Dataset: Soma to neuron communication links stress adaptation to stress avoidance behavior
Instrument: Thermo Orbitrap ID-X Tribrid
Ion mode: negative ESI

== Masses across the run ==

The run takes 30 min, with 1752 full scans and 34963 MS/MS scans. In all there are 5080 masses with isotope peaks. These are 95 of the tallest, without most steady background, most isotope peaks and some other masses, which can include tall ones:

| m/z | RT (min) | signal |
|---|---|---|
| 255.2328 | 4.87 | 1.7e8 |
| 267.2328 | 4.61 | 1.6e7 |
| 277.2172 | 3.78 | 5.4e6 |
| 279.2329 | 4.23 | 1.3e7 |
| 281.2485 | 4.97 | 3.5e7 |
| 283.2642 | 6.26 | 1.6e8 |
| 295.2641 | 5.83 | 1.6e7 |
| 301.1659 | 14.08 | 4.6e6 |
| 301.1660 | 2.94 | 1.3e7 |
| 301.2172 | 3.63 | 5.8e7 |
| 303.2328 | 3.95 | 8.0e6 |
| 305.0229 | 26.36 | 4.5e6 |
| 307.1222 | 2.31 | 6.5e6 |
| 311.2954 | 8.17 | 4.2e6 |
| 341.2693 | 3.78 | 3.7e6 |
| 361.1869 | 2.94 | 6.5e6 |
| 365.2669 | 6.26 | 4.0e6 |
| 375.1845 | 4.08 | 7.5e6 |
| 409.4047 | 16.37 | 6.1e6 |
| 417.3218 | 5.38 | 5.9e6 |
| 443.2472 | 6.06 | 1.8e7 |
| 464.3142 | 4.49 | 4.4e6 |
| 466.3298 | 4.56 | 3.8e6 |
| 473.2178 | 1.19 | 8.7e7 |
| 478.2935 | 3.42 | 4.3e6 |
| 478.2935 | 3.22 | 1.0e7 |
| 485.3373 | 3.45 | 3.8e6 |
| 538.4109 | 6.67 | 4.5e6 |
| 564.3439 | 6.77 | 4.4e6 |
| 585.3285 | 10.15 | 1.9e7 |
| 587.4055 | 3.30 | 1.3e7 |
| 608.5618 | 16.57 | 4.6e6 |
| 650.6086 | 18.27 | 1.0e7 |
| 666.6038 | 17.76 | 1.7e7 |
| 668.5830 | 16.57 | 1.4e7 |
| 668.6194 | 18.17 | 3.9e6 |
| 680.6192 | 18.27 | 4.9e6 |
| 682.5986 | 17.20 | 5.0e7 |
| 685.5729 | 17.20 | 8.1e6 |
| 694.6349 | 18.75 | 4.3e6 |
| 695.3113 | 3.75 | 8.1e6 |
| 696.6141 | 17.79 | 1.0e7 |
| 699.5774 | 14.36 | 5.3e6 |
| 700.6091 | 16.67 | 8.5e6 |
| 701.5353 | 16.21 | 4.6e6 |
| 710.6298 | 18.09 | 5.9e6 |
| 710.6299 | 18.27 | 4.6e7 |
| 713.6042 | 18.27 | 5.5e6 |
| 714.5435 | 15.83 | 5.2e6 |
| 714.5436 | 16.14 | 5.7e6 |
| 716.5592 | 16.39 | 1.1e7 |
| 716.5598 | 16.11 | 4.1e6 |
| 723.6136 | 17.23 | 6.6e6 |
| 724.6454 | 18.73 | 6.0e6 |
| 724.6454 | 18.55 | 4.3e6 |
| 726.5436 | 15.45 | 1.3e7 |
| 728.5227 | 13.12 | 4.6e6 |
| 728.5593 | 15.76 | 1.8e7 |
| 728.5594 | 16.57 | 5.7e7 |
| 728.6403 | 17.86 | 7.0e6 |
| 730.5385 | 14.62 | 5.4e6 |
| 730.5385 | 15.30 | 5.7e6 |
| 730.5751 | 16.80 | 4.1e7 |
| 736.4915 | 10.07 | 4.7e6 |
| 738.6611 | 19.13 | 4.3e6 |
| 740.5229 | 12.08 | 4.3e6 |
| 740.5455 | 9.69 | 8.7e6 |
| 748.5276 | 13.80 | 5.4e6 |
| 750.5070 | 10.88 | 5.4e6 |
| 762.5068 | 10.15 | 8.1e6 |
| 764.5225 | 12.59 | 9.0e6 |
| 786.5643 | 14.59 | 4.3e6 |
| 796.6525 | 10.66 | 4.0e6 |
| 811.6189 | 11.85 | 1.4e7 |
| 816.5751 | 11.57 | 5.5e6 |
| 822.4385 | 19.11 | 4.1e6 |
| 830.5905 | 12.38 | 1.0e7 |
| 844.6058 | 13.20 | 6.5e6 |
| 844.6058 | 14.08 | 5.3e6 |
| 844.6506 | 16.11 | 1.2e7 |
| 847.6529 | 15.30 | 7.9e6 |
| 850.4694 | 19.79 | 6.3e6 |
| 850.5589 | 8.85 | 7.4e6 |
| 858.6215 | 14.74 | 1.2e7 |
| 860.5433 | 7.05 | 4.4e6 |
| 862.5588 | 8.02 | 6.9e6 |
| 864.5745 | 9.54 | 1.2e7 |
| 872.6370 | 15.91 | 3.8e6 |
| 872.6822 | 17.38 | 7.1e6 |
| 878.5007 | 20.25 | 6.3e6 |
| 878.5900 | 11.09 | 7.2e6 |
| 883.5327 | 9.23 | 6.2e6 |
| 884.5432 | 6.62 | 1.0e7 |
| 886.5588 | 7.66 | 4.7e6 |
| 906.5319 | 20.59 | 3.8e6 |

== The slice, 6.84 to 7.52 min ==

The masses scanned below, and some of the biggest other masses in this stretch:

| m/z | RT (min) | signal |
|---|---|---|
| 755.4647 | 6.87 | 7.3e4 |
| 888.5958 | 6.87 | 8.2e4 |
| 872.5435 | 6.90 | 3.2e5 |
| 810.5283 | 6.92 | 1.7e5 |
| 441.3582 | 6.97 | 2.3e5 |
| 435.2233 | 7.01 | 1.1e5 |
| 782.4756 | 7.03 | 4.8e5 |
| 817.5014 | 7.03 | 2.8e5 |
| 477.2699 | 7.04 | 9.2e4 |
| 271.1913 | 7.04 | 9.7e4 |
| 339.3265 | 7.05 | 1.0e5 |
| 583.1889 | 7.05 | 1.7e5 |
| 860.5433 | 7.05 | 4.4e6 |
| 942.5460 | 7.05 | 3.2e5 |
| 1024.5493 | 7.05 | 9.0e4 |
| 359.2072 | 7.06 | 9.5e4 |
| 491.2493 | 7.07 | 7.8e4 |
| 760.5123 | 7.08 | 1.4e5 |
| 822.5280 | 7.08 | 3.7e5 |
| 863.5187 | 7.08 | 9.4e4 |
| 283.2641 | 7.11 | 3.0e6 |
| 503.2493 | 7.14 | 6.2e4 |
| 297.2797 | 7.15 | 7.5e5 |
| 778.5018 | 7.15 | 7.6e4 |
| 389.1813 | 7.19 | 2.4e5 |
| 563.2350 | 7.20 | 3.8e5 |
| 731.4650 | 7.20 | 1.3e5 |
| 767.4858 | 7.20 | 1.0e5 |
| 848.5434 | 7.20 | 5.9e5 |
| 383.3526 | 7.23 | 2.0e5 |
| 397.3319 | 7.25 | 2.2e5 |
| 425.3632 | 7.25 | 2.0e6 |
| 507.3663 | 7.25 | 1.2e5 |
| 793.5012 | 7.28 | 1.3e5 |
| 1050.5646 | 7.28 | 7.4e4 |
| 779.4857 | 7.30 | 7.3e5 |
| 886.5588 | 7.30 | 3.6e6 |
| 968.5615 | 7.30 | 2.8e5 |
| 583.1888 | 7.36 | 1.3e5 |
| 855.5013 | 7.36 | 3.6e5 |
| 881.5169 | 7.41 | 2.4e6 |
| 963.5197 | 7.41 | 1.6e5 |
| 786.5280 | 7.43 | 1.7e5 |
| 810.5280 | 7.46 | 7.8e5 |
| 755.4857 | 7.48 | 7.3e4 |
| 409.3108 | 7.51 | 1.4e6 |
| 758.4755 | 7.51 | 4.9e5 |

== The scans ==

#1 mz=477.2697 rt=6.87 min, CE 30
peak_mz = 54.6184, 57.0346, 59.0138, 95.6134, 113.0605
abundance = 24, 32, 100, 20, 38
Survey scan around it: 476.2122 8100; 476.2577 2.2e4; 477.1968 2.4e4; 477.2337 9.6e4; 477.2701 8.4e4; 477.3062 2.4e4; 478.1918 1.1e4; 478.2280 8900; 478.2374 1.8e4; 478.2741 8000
Tentative composition C23H41O10-. This ion alone may not settle the call. Confidence 0.88. The spectrum may be mixed.
Peak formulas, by exact mass: 57.0346 = C3H5O-; 59.0138 = C2H3O2-; 113.0605 = C6H9O2-

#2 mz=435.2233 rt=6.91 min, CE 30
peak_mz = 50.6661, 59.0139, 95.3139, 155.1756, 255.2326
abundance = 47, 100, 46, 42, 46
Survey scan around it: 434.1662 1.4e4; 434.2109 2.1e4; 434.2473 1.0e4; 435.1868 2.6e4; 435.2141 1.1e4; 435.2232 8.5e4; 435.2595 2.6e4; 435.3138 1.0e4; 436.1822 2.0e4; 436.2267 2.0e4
Tentative composition C20H35O10-. This scan alone may not settle the call. Confidence 0.89.
Peak formulas, by exact mass: 59.0139 = C2H3O2-; 255.2326 = C16H31O2-

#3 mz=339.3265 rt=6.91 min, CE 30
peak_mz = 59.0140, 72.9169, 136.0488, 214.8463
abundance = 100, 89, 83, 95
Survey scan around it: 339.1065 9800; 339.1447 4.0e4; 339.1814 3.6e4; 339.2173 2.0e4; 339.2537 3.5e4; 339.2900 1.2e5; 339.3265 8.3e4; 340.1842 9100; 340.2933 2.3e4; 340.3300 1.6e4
Tentative composition C22H43O2-. The spectrum may be mixed.

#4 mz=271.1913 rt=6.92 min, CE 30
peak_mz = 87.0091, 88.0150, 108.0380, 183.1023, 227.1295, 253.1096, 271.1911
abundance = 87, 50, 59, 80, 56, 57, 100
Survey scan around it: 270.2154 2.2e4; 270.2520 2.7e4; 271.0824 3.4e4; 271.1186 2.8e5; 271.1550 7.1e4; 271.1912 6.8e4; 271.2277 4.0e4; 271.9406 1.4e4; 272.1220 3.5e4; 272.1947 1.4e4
Tentative composition C15H27O4-. Confidence 0.56. The spectrum may be mixed.
Peak formulas, by exact mass: 87.0091 = C3H3O3-; 183.1023 = C10H15O3- (C5H12O lost); 227.1295 = C12H19O4- (C3H8 lost); 271.1911 = C15H27O4- (precursor)

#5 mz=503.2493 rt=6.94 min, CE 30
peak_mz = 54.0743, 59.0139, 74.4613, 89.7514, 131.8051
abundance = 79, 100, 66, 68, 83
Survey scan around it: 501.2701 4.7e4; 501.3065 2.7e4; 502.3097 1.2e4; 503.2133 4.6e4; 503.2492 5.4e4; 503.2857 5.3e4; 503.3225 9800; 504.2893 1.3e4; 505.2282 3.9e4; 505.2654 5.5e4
Tentative composition C24H39O11-. This ion alone may not settle the call. The spectrum may be mixed.

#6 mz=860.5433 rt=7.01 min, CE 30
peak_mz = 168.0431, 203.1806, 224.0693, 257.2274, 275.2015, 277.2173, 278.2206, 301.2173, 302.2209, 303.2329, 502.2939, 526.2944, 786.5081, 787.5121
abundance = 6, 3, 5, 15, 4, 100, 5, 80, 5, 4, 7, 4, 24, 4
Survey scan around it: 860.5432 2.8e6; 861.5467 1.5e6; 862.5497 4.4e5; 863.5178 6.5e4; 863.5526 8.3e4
[M+CH3COO]- of PC 18:3_20:5, C46H76NO8P (rule-based lipid annotation).
Peak formulas, by exact mass: 168.0431 = C4H11NO4P-; 224.0693 = C7H15NO5P-; 257.2274 = C19H29-; 277.2173 = C18H29O2-; 301.2173 = C20H29O2-; 303.2329 = C20H31O2-; 502.2939 = C25H45NO7P-; 526.2944 = C27H45NO7P-; 786.5081 = C45H73NO8P- (C3H6O2 lost)

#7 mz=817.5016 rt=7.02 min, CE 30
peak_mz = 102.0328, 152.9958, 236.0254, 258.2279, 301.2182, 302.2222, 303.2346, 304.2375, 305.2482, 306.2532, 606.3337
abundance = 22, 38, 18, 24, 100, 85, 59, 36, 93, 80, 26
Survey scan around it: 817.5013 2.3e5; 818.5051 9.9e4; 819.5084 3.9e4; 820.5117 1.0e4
PG 40:8, C46H75O10P, [M-H]-; phosphatidylglycerol (or its isomer BMP) by its class-specific fragments.
Peak formulas, by exact mass: 152.9958 = C3H6O5P-; 301.2182 = C20H29O2-; 305.2482 = C20H33O2-; 606.3337 = C33H51O8P-•

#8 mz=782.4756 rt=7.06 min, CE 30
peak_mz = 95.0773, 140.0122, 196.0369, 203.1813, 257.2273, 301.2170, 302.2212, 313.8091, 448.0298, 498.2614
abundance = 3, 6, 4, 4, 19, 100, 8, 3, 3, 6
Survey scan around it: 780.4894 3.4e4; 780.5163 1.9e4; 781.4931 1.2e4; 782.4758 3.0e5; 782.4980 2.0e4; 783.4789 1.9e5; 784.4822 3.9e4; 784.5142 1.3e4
PE 20:5_20:5, C45H70NO8P, [M-H]-; phosphatidylethanolamine by its class-specific fragments.
Peak formulas, by exact mass: 140.0122 = C2H7NO4P-; 257.2273 = C19H29-; 301.2170 = C20H29O2-; 498.2614 = C25H41NO7P-

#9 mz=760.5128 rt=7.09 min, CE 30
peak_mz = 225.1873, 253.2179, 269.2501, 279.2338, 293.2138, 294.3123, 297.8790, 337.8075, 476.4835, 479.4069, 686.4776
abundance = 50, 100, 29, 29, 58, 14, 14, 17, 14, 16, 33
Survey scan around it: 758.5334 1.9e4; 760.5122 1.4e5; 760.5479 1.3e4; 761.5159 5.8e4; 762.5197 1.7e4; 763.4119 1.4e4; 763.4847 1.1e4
The fragments point to phosphatidylcholine: PC 14:1_16:1, C38H72NO8P, [M+CH3COO]-.
Peak formulas, by exact mass: 253.2179 = C16H29O2-; 279.2338 = C18H31O2-; 476.4835 = C32H62NO-; 686.4776 = C37H69NO8P- (C3H6O2 lost)

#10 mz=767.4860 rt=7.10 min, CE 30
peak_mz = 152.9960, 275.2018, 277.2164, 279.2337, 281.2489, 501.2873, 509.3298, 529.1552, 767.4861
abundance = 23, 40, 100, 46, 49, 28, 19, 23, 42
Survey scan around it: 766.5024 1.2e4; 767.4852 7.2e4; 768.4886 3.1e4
[M-H]- of PG 36:5, C42H73O10P (rule-based lipid annotation). Only the total of carbons and double bonds is known.
Peak formulas, by exact mass: 152.9960 = C3H6O5P-; 275.2018 = C18H27O2-; 277.2164 = C18H29O2-; 279.2337 = C18H31O2-; 281.2489 = C18H33O2-; 767.4861 = C42H72O10P- (precursor)

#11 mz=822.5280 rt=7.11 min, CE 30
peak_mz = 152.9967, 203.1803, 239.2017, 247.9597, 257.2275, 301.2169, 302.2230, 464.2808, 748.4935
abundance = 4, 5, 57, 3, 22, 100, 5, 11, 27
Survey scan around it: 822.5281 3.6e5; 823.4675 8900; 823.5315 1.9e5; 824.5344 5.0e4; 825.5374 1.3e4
phosphatidylcholine; PC 15:1_20:5; C43H74NO8P; [M+CH3COO]-.
Peak formulas, by exact mass: 152.9967 = C3H6O5P-; 203.1803 = C15H23-; 239.2017 = C15H27O2-; 257.2275 = C19H29-; 301.2169 = C20H29O2-; 748.4935 = C42H71NO8P- (C3H6O2 lost)

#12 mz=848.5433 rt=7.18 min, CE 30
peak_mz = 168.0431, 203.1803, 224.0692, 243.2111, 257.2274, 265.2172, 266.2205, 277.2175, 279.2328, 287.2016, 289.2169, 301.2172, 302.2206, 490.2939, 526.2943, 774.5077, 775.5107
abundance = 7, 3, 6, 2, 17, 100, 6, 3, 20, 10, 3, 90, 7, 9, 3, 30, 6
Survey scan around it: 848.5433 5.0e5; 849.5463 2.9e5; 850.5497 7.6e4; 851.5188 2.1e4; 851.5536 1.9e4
phosphatidylcholine; PC 17:2_20:5; C45H76NO8P; [M+CH3COO]-.
Peak formulas, by exact mass: 168.0431 = C4H11NO4P-; 224.0692 = C7H15NO5P-; 257.2274 = C19H29-; 265.2172 = C17H29O2-; 279.2328 = C18H31O2-; 287.2016 = C19H27O2-; 301.2172 = C20H29O2-; 490.2939 = C24H45NO7P-; 774.5077 = C44H73NO8P- (C3H6O2 lost)

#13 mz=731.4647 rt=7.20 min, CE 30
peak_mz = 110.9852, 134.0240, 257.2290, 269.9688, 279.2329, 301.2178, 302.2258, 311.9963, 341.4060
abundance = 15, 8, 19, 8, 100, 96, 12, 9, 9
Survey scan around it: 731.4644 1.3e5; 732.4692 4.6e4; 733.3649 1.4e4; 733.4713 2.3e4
Ion C42H68O8P-, likely [M-H]- of C42H69O8P; structure open. Confidence 0.98.
Candidates for C42H69O8P [M-H]-, with the chance of each: CCC=CCC=CCC=CCC=CCC=CCCCC(=O)OC(COC(=O)CCCCCCCC=CCC=CCCCCC)COP(=O)(O)OC 46%; CCC=CCC=CCC=CCC=CCC=CCCCC(=O)OCC(COP(=O)(O)OC)OC(=O)CCCCCCCC=CCC=CCCCCC (in silico) 6%; none of these 48%
Peak formulas, by exact mass: 110.9852 = CH4O4P-; 279.2329 = C18H31O2-; 301.2178 = C20H29O2-; 302.2258 = C20H30O2-•

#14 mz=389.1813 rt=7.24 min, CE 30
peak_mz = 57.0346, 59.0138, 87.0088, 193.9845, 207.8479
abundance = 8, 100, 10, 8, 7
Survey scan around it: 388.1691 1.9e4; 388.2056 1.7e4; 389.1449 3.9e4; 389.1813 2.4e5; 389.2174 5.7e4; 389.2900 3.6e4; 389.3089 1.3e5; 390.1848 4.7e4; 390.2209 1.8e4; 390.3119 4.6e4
The ion is C18H29O9-. Confidence 0.99.
Peak formulas, by exact mass: 57.0346 = C3H5O-; 59.0138 = C2H3O2-; 87.0088 = C3H3O3-

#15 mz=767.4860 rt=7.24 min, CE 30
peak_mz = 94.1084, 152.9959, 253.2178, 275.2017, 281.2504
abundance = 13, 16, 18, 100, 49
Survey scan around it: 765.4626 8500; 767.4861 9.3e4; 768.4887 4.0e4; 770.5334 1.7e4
Ion C42H72O10P-, likely [M-H]- of C42H73O10P; structure open. Confidence 1.00. Class: Glycerophospholipids.
Peak formulas, by exact mass: 152.9959 = C3H6O5P-; 253.2178 = C16H29O2-; 275.2017 = C18H27O2-

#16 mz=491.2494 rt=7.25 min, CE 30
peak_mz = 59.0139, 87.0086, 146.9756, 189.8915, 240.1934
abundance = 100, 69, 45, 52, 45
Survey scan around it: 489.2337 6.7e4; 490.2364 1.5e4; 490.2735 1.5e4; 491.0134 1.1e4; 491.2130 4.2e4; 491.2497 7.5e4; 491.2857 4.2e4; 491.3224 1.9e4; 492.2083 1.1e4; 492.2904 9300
The ion is C23H39O11-. This ion alone may not settle the call. Confidence 0.91.
Peak formulas, by exact mass: 59.0139 = C2H3O2-; 87.0086 = C3H3O3-

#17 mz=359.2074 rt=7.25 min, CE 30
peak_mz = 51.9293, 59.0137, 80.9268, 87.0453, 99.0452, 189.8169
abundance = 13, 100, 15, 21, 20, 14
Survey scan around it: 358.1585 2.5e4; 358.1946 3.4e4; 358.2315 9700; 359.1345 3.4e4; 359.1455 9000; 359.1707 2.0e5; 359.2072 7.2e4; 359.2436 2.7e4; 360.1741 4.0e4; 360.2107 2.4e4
The ion is C18H31O7-. Confidence 0.98.
Peak formulas, by exact mass: 59.0137 = C2H3O2-; 87.0453 = C4H7O2-; 99.0452 = C5H7O2-

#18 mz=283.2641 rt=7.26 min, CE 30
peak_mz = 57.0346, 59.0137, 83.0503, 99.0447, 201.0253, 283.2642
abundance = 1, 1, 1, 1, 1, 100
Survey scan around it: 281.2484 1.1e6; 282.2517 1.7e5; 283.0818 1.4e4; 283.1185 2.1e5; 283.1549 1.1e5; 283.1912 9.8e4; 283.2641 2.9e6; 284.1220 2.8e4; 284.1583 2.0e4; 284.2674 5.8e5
Ion C18H35O2-, likely [M-H]- of C18H36O2; structure open. Confidence 0.92.
Peak formulas, by exact mass: 57.0346 = C3H5O-; 59.0137 = C2H3O2-; 83.0503 = C5H7O-; 99.0447 = C5H7O2-; 283.2642 = C18H35O2- (precursor)

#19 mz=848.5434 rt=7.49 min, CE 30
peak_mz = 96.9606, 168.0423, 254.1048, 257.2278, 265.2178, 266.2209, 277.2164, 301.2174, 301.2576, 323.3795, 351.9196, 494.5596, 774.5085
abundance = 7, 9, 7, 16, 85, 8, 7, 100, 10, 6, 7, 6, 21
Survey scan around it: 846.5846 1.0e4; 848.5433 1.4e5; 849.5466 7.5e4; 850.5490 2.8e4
The fragments point to phosphatidylcholine: PC 17:2_20:5, C45H76NO8P, [M+CH3COO]-.
Peak formulas, by exact mass: 168.0423 = C4H11NO4P-; 257.2278 = C19H29-; 265.2178 = C17H29O2-; 277.2164 = C18H29O2-; 301.2174 = C20H29O2-; 774.5085 = C44H73NO8P- (C3H6O2 lost)

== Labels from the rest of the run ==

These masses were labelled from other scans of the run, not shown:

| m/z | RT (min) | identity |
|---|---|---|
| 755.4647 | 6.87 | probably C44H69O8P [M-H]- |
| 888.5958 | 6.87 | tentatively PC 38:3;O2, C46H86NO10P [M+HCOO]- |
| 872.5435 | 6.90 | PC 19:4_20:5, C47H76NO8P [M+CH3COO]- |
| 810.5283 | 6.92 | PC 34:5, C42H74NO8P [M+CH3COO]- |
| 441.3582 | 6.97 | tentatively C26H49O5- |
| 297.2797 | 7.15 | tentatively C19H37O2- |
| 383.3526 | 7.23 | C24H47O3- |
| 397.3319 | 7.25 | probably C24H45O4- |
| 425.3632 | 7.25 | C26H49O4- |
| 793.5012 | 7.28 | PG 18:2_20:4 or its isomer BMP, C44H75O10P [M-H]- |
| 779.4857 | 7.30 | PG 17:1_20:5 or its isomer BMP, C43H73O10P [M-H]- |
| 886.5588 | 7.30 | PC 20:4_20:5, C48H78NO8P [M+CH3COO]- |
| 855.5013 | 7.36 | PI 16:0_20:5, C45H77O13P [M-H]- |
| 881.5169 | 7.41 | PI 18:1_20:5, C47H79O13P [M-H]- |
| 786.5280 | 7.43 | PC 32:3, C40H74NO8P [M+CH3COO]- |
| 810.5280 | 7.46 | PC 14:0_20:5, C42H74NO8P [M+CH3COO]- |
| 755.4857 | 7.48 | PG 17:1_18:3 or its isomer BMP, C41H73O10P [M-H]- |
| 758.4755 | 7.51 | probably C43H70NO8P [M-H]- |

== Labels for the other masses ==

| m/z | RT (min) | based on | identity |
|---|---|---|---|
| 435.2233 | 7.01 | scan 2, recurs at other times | tentatively C20H35O10- (perhaps background, or a peak's tail) |
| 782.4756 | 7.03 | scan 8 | PE 20:5_20:5, C45H70NO8P [M-H]- |
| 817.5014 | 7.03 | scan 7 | PG 40:8 or its isomer BMP, C46H75O10P [M-H]- |
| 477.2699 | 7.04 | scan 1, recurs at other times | tentatively C23H41O10- (the spectrum may be mixed) (perhaps background, or a peak's tail) |
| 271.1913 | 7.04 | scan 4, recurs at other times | tentatively C15H27O4- (the spectrum may be mixed) (perhaps background, or a peak's tail) |
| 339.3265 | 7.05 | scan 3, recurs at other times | tentatively C22H43O2- (the spectrum may be mixed) (perhaps background, or a peak's tail) |
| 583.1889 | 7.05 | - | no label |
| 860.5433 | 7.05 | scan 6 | PC 18:3_20:5, C46H76NO8P [M+CH3COO]- |
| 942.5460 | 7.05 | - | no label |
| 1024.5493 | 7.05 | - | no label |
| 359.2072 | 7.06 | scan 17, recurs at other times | C18H31O7- (perhaps background, or a peak's tail) |
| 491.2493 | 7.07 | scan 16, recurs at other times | probably C23H39O11- (perhaps background, or a peak's tail) |
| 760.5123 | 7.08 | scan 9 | PC 14:1_16:1, C38H72NO8P [M+CH3COO]- |
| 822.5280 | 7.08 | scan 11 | PC 15:1_20:5, C43H74NO8P [M+CH3COO]- |
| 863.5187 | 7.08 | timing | probably [M+NO3]- of the molecule that gives 860.5433 (PC 18:3_20:5) |
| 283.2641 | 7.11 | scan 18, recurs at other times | probably C18H36O2 [M-H]- (perhaps background, or a peak's tail) |
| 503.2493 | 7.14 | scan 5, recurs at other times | tentatively C24H39O11- (the spectrum may be mixed) (perhaps background, or a peak's tail) |
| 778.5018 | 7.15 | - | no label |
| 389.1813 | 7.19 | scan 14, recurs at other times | C18H29O9- (perhaps background, or a peak's tail) |
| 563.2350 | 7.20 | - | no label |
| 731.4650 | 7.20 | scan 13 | probably C42H69O8P [M-H]- |
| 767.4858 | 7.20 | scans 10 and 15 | PG 36:5 or its isomer BMP, C42H73O10P [M-H]- |
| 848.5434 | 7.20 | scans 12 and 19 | PC 17:2_20:5, C45H76NO8P [M+CH3COO]- |
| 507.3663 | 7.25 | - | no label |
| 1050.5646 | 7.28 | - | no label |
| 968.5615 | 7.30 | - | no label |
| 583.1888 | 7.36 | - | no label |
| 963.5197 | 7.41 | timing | probably [M-H+CH3COONa]- of the molecule that gives 881.5169 (PI 18:1_20:5) |
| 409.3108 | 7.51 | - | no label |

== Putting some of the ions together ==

- At 7.05 min, 2 masses probably come from one molecule, PC 18:3_20:5 (C46H76NO8P): 860.5433 [M+CH3COO]- and 863.5187 [M+NO3]-.
- At 7.41 min, 2 masses probably come from one molecule, PI 18:1_20:5 (C47H79O13P): 881.5169 [M-H]- and 963.5197 [M-H+CH3COONa]-.